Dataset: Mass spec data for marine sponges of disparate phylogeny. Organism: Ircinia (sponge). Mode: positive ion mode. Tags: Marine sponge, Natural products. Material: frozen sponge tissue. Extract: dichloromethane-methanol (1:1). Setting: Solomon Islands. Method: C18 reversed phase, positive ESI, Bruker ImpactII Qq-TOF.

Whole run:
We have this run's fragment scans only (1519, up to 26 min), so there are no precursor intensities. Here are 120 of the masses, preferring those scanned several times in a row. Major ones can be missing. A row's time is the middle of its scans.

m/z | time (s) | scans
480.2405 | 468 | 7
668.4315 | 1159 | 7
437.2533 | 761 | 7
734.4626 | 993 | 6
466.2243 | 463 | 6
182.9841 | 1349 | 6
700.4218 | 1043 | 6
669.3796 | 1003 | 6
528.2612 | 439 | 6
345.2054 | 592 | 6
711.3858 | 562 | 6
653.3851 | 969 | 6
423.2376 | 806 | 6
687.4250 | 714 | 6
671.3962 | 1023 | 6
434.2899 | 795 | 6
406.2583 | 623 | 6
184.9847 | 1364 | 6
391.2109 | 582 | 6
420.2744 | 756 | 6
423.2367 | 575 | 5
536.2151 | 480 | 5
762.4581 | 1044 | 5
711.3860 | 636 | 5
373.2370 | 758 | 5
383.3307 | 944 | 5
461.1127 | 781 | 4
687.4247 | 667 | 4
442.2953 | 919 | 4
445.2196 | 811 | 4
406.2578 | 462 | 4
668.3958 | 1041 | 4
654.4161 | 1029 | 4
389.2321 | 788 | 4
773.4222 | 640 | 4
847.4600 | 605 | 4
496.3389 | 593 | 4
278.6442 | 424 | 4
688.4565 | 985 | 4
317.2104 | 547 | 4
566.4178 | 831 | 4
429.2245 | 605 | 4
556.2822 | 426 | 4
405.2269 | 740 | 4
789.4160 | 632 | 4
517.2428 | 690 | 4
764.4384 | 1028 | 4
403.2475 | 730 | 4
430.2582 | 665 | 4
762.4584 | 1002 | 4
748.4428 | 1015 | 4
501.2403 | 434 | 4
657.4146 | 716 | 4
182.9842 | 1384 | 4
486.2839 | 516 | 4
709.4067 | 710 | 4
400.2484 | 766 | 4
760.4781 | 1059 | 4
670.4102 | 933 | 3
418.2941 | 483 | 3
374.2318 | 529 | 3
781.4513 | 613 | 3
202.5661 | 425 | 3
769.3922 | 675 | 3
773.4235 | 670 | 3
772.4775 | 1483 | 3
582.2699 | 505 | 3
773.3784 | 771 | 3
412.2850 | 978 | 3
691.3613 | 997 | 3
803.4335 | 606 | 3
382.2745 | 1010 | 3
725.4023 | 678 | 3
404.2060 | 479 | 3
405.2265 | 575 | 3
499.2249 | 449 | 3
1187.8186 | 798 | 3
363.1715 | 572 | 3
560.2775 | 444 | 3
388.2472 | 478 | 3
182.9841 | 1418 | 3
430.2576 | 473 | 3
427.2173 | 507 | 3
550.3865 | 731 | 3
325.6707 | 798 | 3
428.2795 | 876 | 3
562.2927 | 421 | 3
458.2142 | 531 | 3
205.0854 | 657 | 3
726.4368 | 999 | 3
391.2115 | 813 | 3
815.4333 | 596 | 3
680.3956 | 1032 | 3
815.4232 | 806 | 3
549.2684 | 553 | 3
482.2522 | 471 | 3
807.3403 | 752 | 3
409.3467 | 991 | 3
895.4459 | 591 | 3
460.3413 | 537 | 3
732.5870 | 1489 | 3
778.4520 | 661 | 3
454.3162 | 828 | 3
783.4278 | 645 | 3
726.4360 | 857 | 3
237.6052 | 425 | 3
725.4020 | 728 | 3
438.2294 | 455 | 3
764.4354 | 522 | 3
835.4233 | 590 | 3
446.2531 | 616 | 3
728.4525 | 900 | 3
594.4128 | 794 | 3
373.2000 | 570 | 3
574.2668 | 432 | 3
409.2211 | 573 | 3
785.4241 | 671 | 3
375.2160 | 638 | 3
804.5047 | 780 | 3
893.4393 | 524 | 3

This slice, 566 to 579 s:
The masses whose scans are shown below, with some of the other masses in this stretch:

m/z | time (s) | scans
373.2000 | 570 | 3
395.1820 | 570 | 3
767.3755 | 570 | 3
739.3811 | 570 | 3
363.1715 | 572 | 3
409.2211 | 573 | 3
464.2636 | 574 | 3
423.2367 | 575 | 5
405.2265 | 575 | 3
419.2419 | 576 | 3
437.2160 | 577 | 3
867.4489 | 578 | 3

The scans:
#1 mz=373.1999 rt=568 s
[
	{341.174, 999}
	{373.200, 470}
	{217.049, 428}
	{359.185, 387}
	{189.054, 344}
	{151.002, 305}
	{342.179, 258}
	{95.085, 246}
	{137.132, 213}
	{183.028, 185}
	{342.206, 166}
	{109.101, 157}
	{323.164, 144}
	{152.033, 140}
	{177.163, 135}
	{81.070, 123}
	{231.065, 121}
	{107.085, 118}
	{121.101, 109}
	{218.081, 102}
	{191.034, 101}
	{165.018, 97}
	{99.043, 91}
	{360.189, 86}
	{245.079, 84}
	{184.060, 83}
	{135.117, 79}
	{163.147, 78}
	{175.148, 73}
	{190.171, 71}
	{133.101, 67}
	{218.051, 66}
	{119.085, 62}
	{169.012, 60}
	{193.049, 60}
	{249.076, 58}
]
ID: Composition C22H29O5+; not identified further. Confidence 0.97.
Peaks:
- m/z 373.200 precursor
- m/z 359.185 C21H27O5+ loss of CH2
- m/z 341.174 C21H25O4+ loss of CH4O
- m/z 323.164 C21H23O3+
- m/z 249.076 C13H13O5+
- m/z 245.079 C14H13O4+
- m/z 231.065 C13H11O4+
- m/z 217.049 C12H9O4+
- m/z 193.049 C10H9O4+
- m/z 191.034 C10H7O4+
- m/z 189.054 C11H9O3+
- m/z 183.028 C8H7O5+
- m/z 175.148 C13H19+
- m/z 169.012 C7H5O5+
- m/z 165.018 C8H5O4+
- m/z 163.147 C12H19+
- m/z 135.117 C10H15+
- m/z 133.101 C10H13+
- m/z 121.101 C9H13+
- m/z 119.085 C9H11+
- m/z 109.101 C8H13+
- m/z 107.085 C8H11+
- m/z 99.043 C5H7O2+
- m/z 95.085 C7H11+
- m/z 81.070 C6H9+

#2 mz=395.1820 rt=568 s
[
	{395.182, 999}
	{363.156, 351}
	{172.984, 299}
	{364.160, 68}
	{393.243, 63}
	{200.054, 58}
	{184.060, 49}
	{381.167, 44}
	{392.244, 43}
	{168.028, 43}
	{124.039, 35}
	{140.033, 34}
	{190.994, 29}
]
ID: Best ion formula, uncertain: C22H28NaO5+. Confidence 0.64.
Peaks:
- m/z 395.182 precursor
- m/z 381.167 C21H26NaO5+ loss of CH2
- m/z 363.156 C21H24NaO4+ loss of CH4O
- m/z 190.994 C7H4NaO5+

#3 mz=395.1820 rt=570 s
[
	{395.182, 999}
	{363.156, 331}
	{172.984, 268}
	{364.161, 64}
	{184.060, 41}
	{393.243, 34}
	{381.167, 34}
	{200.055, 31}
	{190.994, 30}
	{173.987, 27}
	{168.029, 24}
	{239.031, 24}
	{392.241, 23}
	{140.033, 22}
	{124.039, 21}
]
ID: Best ion formula, uncertain: C22H28NaO5+. Confidence 0.64.
Peaks:
- m/z 395.182 precursor
- m/z 381.167 C21H26NaO5+ loss of CH2
- m/z 363.156 C21H24NaO4+ loss of CH4O
- m/z 239.031 C12H8NaO4+
- m/z 190.994 C7H4NaO5+

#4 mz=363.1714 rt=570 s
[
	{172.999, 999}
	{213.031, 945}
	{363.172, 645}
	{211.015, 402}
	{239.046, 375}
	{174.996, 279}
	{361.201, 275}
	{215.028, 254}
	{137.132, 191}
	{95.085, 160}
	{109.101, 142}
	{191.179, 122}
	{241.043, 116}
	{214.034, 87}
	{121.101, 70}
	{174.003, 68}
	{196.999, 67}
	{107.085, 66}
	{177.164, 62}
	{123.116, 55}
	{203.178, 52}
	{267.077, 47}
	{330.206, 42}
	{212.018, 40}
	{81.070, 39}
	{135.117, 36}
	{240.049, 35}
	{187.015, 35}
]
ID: Composition C21H28ClO3+; not identified further. Confidence 0.93.
Peaks:
- m/z 363.172 precursor
- m/z 267.077 C14H16ClO3+ loss of C7H12
- m/z 239.046 C12H12ClO3+
- m/z 213.031 C10H10ClO3+
- m/z 211.015 C10H8ClO3+
- m/z 203.178 C15H23+
- m/z 196.999 C9H6ClO3+
- m/z 191.179 C14H23+
- m/z 172.999 C7H6ClO3+
- m/z 123.116 C9H15+
- m/z 121.101 C9H13+
- m/z 109.101 C8H13+
- m/z 107.085 C8H11+
- m/z 95.085 C7H11+

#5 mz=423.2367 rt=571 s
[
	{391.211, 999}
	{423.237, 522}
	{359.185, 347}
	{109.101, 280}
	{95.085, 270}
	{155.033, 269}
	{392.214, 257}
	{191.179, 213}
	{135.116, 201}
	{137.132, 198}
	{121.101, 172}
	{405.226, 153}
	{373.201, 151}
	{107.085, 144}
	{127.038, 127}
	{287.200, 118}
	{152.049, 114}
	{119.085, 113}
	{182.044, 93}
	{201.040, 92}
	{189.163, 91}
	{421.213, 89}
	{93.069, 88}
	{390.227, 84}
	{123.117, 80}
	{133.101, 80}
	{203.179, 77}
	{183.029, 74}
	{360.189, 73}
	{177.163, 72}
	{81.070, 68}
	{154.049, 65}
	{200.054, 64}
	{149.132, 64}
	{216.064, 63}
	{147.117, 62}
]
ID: C23H35O7+; most likely C23H34O7 as [M+H]+. No structure assigned. Confidence 0.89.
Peaks:
- m/z 423.237 precursor
- m/z 405.226 C23H33O6+ loss of H2O
- m/z 391.211 C22H31O6+ loss of CH4O
- m/z 373.201 C22H29O5+
- m/z 359.185 C21H27O5+
- m/z 287.200 C19H27O2+
- m/z 203.179 C15H23+
- m/z 201.040 C8H9O6+
- m/z 191.179 C14H23+
- m/z 189.163 C14H21+
- m/z 183.029 C8H7O5+
- m/z 155.033 C7H7O4+
- m/z 149.132 C11H17+
- m/z 147.117 C11H15+
- m/z 135.116 C10H15+
- m/z 133.101 C10H13+
- m/z 127.038 C6H7O3+
- m/z 123.117 C9H15+
- m/z 121.101 C9H13+
- m/z 119.085 C9H11+
- m/z 109.101 C8H13+
- m/z 107.085 C8H11+
- m/z 95.085 C7H11+
- m/z 93.069 C7H9+
- m/z 81.070 C6H9+

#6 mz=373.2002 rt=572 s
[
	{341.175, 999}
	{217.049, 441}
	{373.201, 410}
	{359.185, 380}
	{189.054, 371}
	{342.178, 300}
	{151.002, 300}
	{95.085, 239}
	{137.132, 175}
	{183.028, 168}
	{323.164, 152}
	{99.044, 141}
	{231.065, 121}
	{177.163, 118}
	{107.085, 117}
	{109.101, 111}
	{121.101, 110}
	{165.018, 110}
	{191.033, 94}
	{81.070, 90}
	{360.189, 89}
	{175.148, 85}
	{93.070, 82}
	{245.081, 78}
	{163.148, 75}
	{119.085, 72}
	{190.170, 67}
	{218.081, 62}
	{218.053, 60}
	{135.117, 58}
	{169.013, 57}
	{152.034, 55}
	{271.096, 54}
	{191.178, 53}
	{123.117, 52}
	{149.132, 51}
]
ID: Composition C22H29O5+; not identified further. Confidence 0.97.
Peaks:
- m/z 373.201 precursor
- m/z 359.185 C21H27O5+ loss of CH2
- m/z 341.175 C21H25O4+ loss of CH4O
- m/z 323.164 C21H23O3+
- m/z 271.096 C16H15O4+
- m/z 245.081 C14H13O4+
- m/z 231.065 C13H11O4+
- m/z 217.049 C12H9O4+
- m/z 191.178 C14H23+
- m/z 191.033 C10H7O4+
- m/z 189.054 C11H9O3+
- m/z 183.028 C8H7O5+
- m/z 175.148 C13H19+
- m/z 169.013 C7H5O5+
- m/z 165.018 C8H5O4+
- m/z 163.148 C12H19+
- m/z 149.132 C11H17+
- m/z 135.117 C10H15+
- m/z 123.117 C9H15+
- m/z 121.101 C9H13+
- m/z 119.085 C9H11+
- m/z 109.101 C8H13+
- m/z 107.085 C8H11+
- m/z 99.044 C5H7O2+
- m/z 95.085 C7H11+
- m/z 93.070 C7H9+
- m/z 81.070 C6H9+

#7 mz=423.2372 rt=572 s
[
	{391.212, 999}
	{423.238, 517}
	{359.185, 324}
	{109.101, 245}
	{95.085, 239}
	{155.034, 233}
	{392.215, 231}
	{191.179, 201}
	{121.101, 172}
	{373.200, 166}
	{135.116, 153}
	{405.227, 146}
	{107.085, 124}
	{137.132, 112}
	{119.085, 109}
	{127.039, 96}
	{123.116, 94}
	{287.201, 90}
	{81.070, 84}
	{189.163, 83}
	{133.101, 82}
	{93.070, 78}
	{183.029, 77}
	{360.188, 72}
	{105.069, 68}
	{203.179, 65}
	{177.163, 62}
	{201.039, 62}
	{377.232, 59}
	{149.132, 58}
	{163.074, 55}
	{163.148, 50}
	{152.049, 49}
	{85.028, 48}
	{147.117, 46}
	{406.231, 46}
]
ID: C23H35O7+; most likely C23H34O7 as [M+H]+. No structure assigned. Confidence 0.89.
Peaks:
- m/z 423.238 precursor
- m/z 405.227 C23H33O6+ loss of H2O
- m/z 391.212 C22H31O6+ loss of CH4O
- m/z 377.232 C22H33O5+ loss of CH2O2
- m/z 373.200 C22H29O5+
- m/z 359.185 C21H27O5+
- m/z 287.201 C19H27O2+
- m/z 203.179 C15H23+
- m/z 201.039 C8H9O6+
- m/z 191.179 C14H23+
- m/z 189.163 C14H21+
- m/z 183.029 C8H7O5+
- m/z 163.148 C12H19+
- m/z 163.074 C10H11O2+
- m/z 155.034 C7H7O4+
- m/z 149.132 C11H17+
- m/z 147.117 C11H15+
- m/z 135.116 C10H15+
- m/z 133.101 C10H13+
- m/z 127.039 C6H7O3+
- m/z 123.116 C9H15+
- m/z 121.101 C9H13+
- m/z 119.085 C9H11+
- m/z 109.101 C8H13+
- m/z 107.085 C8H11+
- m/z 105.069 C8H9+
- m/z 95.085 C7H11+
- m/z 93.070 C7H9+
- m/z 85.028 C4H5O2+
- m/z 81.070 C6H9+

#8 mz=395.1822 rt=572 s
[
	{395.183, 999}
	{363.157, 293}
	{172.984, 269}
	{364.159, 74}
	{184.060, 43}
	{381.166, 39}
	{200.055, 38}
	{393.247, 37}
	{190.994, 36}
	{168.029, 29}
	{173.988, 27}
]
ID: Best ion formula, uncertain: C22H28NaO5+. Confidence 0.64.
Peaks:
- m/z 395.183 precursor
- m/z 381.166 C21H26NaO5+ loss of CH2
- m/z 363.157 C21H24NaO4+ loss of CH4O
- m/z 190.994 C7H4NaO5+

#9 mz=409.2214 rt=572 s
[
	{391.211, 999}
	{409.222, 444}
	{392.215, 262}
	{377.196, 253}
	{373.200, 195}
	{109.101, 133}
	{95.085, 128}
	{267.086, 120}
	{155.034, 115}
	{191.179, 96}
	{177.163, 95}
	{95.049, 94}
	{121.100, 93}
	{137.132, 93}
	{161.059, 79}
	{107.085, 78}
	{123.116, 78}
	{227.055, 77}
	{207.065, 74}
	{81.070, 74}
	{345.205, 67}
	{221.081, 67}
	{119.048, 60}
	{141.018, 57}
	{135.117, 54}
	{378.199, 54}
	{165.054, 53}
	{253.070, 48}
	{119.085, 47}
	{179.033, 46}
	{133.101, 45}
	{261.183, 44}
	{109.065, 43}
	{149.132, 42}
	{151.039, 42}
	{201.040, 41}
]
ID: C22H33O7+; most likely C22H32O7 as [M+H]+. No structure assigned. Confidence 0.79.
Peaks:
- m/z 409.222 precursor
- m/z 391.211 C22H31O6+ loss of H2O
- m/z 377.196 C21H29O6+ loss of CH4O
- m/z 373.200 C22H29O5+ loss of 2 H2O
- m/z 345.205 C21H29O4+ loss of CH2O2 + H2O
- m/z 267.086 C13H15O6+
- m/z 261.183 C17H25O2+
- m/z 253.070 C12H13O6+
- m/z 227.055 C10H11O6+
- m/z 221.081 C12H13O4+
- m/z 207.065 C11H11O4+
- m/z 201.040 C8H9O6+
- m/z 191.179 C14H23+
- m/z 179.033 C9H7O4+
- m/z 165.054 C9H9O3+
- m/z 161.059 C10H9O2+
- m/z 155.034 C7H7O4+
- m/z 151.039 C8H7O3+
- m/z 149.132 C11H17+
- m/z 141.018 C6H5O4+
- m/z 135.117 C10H15+
- m/z 133.101 C10H13+
- m/z 123.116 C9H15+
- m/z 121.100 C9H13+
- m/z 119.085 C9H11+
- m/z 119.048 C8H7O+
- m/z 109.101 C8H13+
- m/z 109.065 C7H9O+
- m/z 107.085 C8H11+
- m/z 95.085 C7H11+
- m/z 95.049 C6H7O+
- m/z 81.070 C6H9+

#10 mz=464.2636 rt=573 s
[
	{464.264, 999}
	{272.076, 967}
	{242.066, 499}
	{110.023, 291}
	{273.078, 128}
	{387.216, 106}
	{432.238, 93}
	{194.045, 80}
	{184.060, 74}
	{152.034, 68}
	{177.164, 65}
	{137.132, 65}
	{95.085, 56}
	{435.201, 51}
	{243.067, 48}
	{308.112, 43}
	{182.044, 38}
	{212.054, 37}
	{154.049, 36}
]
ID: Best ion formula, uncertain: C25H38NO7+. Another ion of the same compound would help confirm this. Confidence 0.88.
Peaks:
- m/z 464.264 precursor
- m/z 432.238 C24H34NO6+ loss of CH4O
- m/z 387.216 C23H31O5+ loss of C2H7NO2
- m/z 308.112 C15H18NO6+
- m/z 272.076 C11H14NO7+
- m/z 242.066 C10H12NO6+
- m/z 194.045 C9H8NO4+
- m/z 184.060 C8H10NO4+
- m/z 152.034 C7H6NO3+
- m/z 110.023 C5H4NO2+
- m/z 95.085 C7H11+

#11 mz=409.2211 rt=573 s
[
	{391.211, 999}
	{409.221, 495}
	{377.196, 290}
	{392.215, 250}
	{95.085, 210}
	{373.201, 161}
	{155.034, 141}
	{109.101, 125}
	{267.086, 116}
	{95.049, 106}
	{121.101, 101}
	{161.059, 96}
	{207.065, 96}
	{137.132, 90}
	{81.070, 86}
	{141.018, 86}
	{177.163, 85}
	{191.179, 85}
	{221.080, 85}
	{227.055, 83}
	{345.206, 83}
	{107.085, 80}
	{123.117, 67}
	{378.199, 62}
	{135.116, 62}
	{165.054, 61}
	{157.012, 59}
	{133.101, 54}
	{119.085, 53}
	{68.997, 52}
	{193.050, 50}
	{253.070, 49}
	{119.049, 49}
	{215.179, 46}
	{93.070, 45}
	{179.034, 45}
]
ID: C22H33O7+; most likely C22H32O7 as [M+H]+. No structure assigned. Confidence 0.79.
Peaks:
- m/z 409.221 precursor
- m/z 391.211 C22H31O6+ loss of H2O
- m/z 377.196 C21H29O6+ loss of CH4O
- m/z 373.201 C22H29O5+ loss of 2 H2O
- m/z 345.206 C21H29O4+ loss of CH2O2 + H2O
- m/z 267.086 C13H15O6+
- m/z 253.070 C12H13O6+
- m/z 227.055 C10H11O6+
- m/z 221.080 C12H13O4+
- m/z 215.179 C16H23+
- m/z 207.065 C11H11O4+
- m/z 193.050 C10H9O4+
- m/z 191.179 C14H23+
- m/z 179.034 C9H7O4+
- m/z 165.054 C9H9O3+
- m/z 161.059 C10H9O2+
- m/z 157.012 C6H5O5+
- m/z 155.034 C7H7O4+
- m/z 141.018 C6H5O4+
- m/z 135.116 C10H15+
- m/z 133.101 C10H13+
- m/z 123.117 C9H15+
- m/z 121.101 C9H13+
- m/z 119.085 C9H11+
- m/z 119.049 C8H7O+
- m/z 109.101 C8H13+
- m/z 107.085 C8H11+
- m/z 95.085 C7H11+
- m/z 95.049 C6H7O+
- m/z 93.070 C7H9+
- m/z 81.070 C6H9+
- m/z 68.997 C3HO2+

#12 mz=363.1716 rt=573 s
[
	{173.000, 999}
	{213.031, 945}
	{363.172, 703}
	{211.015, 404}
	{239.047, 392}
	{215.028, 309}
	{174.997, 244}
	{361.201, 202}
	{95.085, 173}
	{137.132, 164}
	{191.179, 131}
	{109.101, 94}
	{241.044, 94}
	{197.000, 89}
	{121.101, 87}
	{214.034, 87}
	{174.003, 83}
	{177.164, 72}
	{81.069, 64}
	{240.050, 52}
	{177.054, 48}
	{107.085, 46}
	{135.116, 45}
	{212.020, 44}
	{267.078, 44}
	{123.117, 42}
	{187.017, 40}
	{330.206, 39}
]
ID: Composition C21H28ClO3+; not identified further. Confidence 0.93.
Peaks:
- m/z 363.172 precursor
- m/z 267.078 C14H16ClO3+ loss of C7H12
- m/z 239.047 C12H12ClO3+
- m/z 213.031 C10H10ClO3+
- m/z 211.015 C10H8ClO3+
- m/z 197.000 C9H6ClO3+
- m/z 191.179 C14H23+
- m/z 177.054 C10H9O3+
- m/z 173.000 C7H6ClO3+
- m/z 135.116 C10H15+
- m/z 123.117 C9H15+
- m/z 121.101 C9H13+
- m/z 109.101 C8H13+
- m/z 107.085 C8H11+
- m/z 95.085 C7H11+
- m/z 81.069 C6H9+

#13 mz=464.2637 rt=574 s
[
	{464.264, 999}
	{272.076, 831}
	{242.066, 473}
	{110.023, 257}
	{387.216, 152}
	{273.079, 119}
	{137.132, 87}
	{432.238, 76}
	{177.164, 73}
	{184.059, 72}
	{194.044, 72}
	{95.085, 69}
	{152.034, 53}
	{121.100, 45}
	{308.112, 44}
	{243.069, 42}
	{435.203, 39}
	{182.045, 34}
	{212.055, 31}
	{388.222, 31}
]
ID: Composition C25H38NO7+; not identified further. Another ion of the same compound would help confirm this. Confidence 0.91.
Peaks:
- m/z 464.264 precursor
- m/z 432.238 C24H34NO6+ loss of CH4O
- m/z 387.216 C23H31O5+ loss of C2H7NO2
- m/z 308.112 C15H18NO6+
- m/z 272.076 C11H14NO7+
- m/z 242.066 C10H12NO6+
- m/z 194.044 C9H8NO4+
- m/z 184.059 C8H10NO4+
- m/z 182.045 C8H8NO4+
- m/z 152.034 C7H6NO3+
- m/z 121.100 C9H13+
- m/z 110.023 C5H4NO2+
- m/z 95.085 C7H11+

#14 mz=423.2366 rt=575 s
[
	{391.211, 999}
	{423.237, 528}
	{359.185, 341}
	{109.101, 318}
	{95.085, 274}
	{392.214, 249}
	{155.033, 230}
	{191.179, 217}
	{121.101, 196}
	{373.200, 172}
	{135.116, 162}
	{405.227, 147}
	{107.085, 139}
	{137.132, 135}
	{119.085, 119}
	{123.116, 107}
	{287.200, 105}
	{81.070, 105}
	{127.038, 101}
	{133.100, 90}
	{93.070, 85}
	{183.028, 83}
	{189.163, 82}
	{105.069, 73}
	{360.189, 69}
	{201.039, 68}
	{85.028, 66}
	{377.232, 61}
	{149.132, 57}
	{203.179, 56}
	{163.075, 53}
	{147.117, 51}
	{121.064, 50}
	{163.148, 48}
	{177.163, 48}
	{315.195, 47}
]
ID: C23H35O7+; most likely C23H34O7 as [M+H]+. No structure assigned. Confidence 0.89.
Peaks:
- m/z 423.237 precursor
- m/z 405.227 C23H33O6+ loss of H2O
- m/z 391.211 C22H31O6+ loss of CH4O
- m/z 377.232 C22H33O5+ loss of CH2O2
- m/z 373.200 C22H29O5+
- m/z 359.185 C21H27O5+
- m/z 315.195 C20H27O3+
- m/z 287.200 C19H27O2+
- m/z 203.179 C15H23+
- m/z 201.039 C8H9O6+
- m/z 191.179 C14H23+
- m/z 189.163 C14H21+
- m/z 183.028 C8H7O5+
- m/z 163.148 C12H19+
- m/z 163.075 C10H11O2+
- m/z 155.033 C7H7O4+
- m/z 149.132 C11H17+
- m/z 147.117 C11H15+
- m/z 135.116 C10H15+
- m/z 133.100 C10H13+
- m/z 127.038 C6H7O3+
- m/z 123.116 C9H15+
- m/z 121.101 C9H13+
- m/z 121.064 C8H9O+
- m/z 119.085 C9H11+
- m/z 109.101 C8H13+
- m/z 107.085 C8H11+
- m/z 105.069 C8H9+
- m/z 95.085 C7H11+
- m/z 93.070 C7H9+
- m/z 85.028 C4H5O2+
- m/z 81.070 C6H9+

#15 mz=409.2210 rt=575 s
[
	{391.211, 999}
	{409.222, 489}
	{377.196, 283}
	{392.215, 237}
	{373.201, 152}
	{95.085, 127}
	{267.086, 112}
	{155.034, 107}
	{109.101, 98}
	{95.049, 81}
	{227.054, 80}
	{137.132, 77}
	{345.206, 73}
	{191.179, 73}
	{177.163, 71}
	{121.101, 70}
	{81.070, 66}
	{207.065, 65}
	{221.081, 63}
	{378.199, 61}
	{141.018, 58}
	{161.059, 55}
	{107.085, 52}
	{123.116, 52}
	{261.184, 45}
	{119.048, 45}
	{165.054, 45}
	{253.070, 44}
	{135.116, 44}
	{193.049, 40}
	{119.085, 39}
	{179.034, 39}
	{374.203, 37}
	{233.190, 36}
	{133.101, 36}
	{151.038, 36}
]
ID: C22H33O7+; most likely C22H32O7 as [M+H]+. No structure assigned. Confidence 0.79.
Peaks:
- m/z 409.222 precursor
- m/z 391.211 C22H31O6+ loss of H2O
- m/z 377.196 C21H29O6+ loss of CH4O
- m/z 373.201 C22H29O5+ loss of 2 H2O
- m/z 345.206 C21H29O4+ loss of CH2O2 + H2O
- m/z 267.086 C13H15O6+
- m/z 261.184 C17H25O2+
- m/z 253.070 C12H13O6+
- m/z 227.054 C10H11O6+
- m/z 221.081 C12H13O4+
- m/z 207.065 C11H11O4+
- m/z 191.179 C14H23+
- m/z 165.054 C9H9O3+
- m/z 161.059 C10H9O2+
- m/z 155.034 C7H7O4+
- m/z 141.018 C6H5O4+
- m/z 135.116 C10H15+
- m/z 123.116 C9H15+
- m/z 121.101 C9H13+
- m/z 119.048 C8H7O+
- m/z 109.101 C8H13+
- m/z 107.085 C8H11+
- m/z 95.085 C7H11+
- m/z 95.049 C6H7O+
- m/z 81.070 C6H9+

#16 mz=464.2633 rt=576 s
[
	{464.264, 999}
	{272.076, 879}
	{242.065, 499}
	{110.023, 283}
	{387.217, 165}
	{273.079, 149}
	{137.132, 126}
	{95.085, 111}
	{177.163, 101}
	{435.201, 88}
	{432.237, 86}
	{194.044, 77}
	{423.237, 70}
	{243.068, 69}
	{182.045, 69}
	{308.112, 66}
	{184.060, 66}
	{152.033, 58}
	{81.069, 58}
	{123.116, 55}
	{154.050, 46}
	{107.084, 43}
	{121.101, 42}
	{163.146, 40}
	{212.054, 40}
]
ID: Best ion formula, uncertain: C25H38NO7+. Another ion of the same compound would help confirm this. Confidence 0.89.
Peaks:
- m/z 464.264 precursor
- m/z 432.237 C24H34NO6+ loss of CH4O
- m/z 423.237 C23H35O7+ loss of C2H3N
- m/z 387.217 C23H31O5+ loss of C2H7NO2
- m/z 308.112 C15H18NO6+
- m/z 272.076 C11H14NO7+
- m/z 242.065 C10H12NO6+
- m/z 212.054 C9H10NO5+
- m/z 194.044 C9H8NO4+
- m/z 184.060 C8H10NO4+
- m/z 182.045 C8H8NO4+
- m/z 154.050 C7H8NO3+
- m/z 152.033 C7H6NO3+
- m/z 123.116 C9H15+
- m/z 121.101 C9H13+
- m/z 110.023 C5H4NO2+
- m/z 107.084 C8H11+
- m/z 95.085 C7H11+
- m/z 81.069 C6H9+

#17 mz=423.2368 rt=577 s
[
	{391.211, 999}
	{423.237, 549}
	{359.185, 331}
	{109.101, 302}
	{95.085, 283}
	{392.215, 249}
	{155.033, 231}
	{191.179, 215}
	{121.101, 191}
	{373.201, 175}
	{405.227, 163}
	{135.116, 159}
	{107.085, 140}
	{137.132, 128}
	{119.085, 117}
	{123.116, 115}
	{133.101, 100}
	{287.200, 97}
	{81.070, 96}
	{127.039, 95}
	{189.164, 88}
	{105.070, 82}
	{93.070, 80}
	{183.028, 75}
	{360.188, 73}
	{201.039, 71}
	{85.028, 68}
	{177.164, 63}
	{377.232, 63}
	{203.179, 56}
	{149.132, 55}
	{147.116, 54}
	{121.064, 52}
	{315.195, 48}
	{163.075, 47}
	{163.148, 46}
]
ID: C23H35O7+; most likely C23H34O7 as [M+H]+. No structure assigned. Confidence 0.89.
Peaks:
- m/z 423.237 precursor
- m/z 405.227 C23H33O6+ loss of H2O
- m/z 391.211 C22H31O6+ loss of CH4O
- m/z 377.232 C22H33O5+ loss of CH2O2
- m/z 373.201 C22H29O5+
- m/z 359.185 C21H27O5+
- m/z 315.195 C20H27O3+
- m/z 287.200 C19H27O2+
- m/z 203.179 C15H23+
- m/z 201.039 C8H9O6+
- m/z 191.179 C14H23+
- m/z 189.164 C14H21+
- m/z 183.028 C8H7O5+
- m/z 163.148 C12H19+
- m/z 163.075 C10H11O2+
- m/z 155.033 C7H7O4+
- m/z 149.132 C11H17+
- m/z 147.116 C11H15+
- m/z 135.116 C10H15+
- m/z 133.101 C10H13+
- m/z 127.039 C6H7O3+
- m/z 123.116 C9H15+
- m/z 121.101 C9H13+
- m/z 121.064 C8H9O+
- m/z 119.085 C9H11+
- m/z 109.101 C8H13+
- m/z 107.085 C8H11+
- m/z 105.070 C8H9+
- m/z 95.085 C7H11+
- m/z 93.070 C7H9+
- m/z 85.028 C4H5O2+
- m/z 81.070 C6H9+

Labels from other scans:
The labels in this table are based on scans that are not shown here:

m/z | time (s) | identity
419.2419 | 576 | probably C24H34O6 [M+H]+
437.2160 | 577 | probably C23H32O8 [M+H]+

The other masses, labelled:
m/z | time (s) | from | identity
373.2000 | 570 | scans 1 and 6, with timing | probably [M+H-2H2O]+ of the molecule that gives 409.2211 (C22H32O7)
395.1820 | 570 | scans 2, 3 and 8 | tentatively C22H28NaO5+
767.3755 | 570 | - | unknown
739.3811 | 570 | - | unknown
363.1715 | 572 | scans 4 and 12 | C21H28ClO3+
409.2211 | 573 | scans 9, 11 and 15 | probably C22H32O7 [M+H]+
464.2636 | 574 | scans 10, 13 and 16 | tentatively C25H38NO7+
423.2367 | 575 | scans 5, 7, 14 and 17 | probably C23H34O7 [M+H]+
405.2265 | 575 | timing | probably [M+H-H2O]+ of the molecule that gives 423.2367 (C23H34O7)
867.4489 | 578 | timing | probably [2M+Na]+ of the molecule that gives 423.2367 (C23H34O7)

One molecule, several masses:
- At 573 s, 2 masses probably come from one molecule, C22H32O7: 409.2211 [M+H]+ and 373.2000 [M+H-2H2O]+.
- At 575 s, 3 masses probably come from one molecule, C23H34O7: 423.2367 [M+H]+, 405.2265 [M+H-H2O]+ and 867.4489 [2M+Na]+.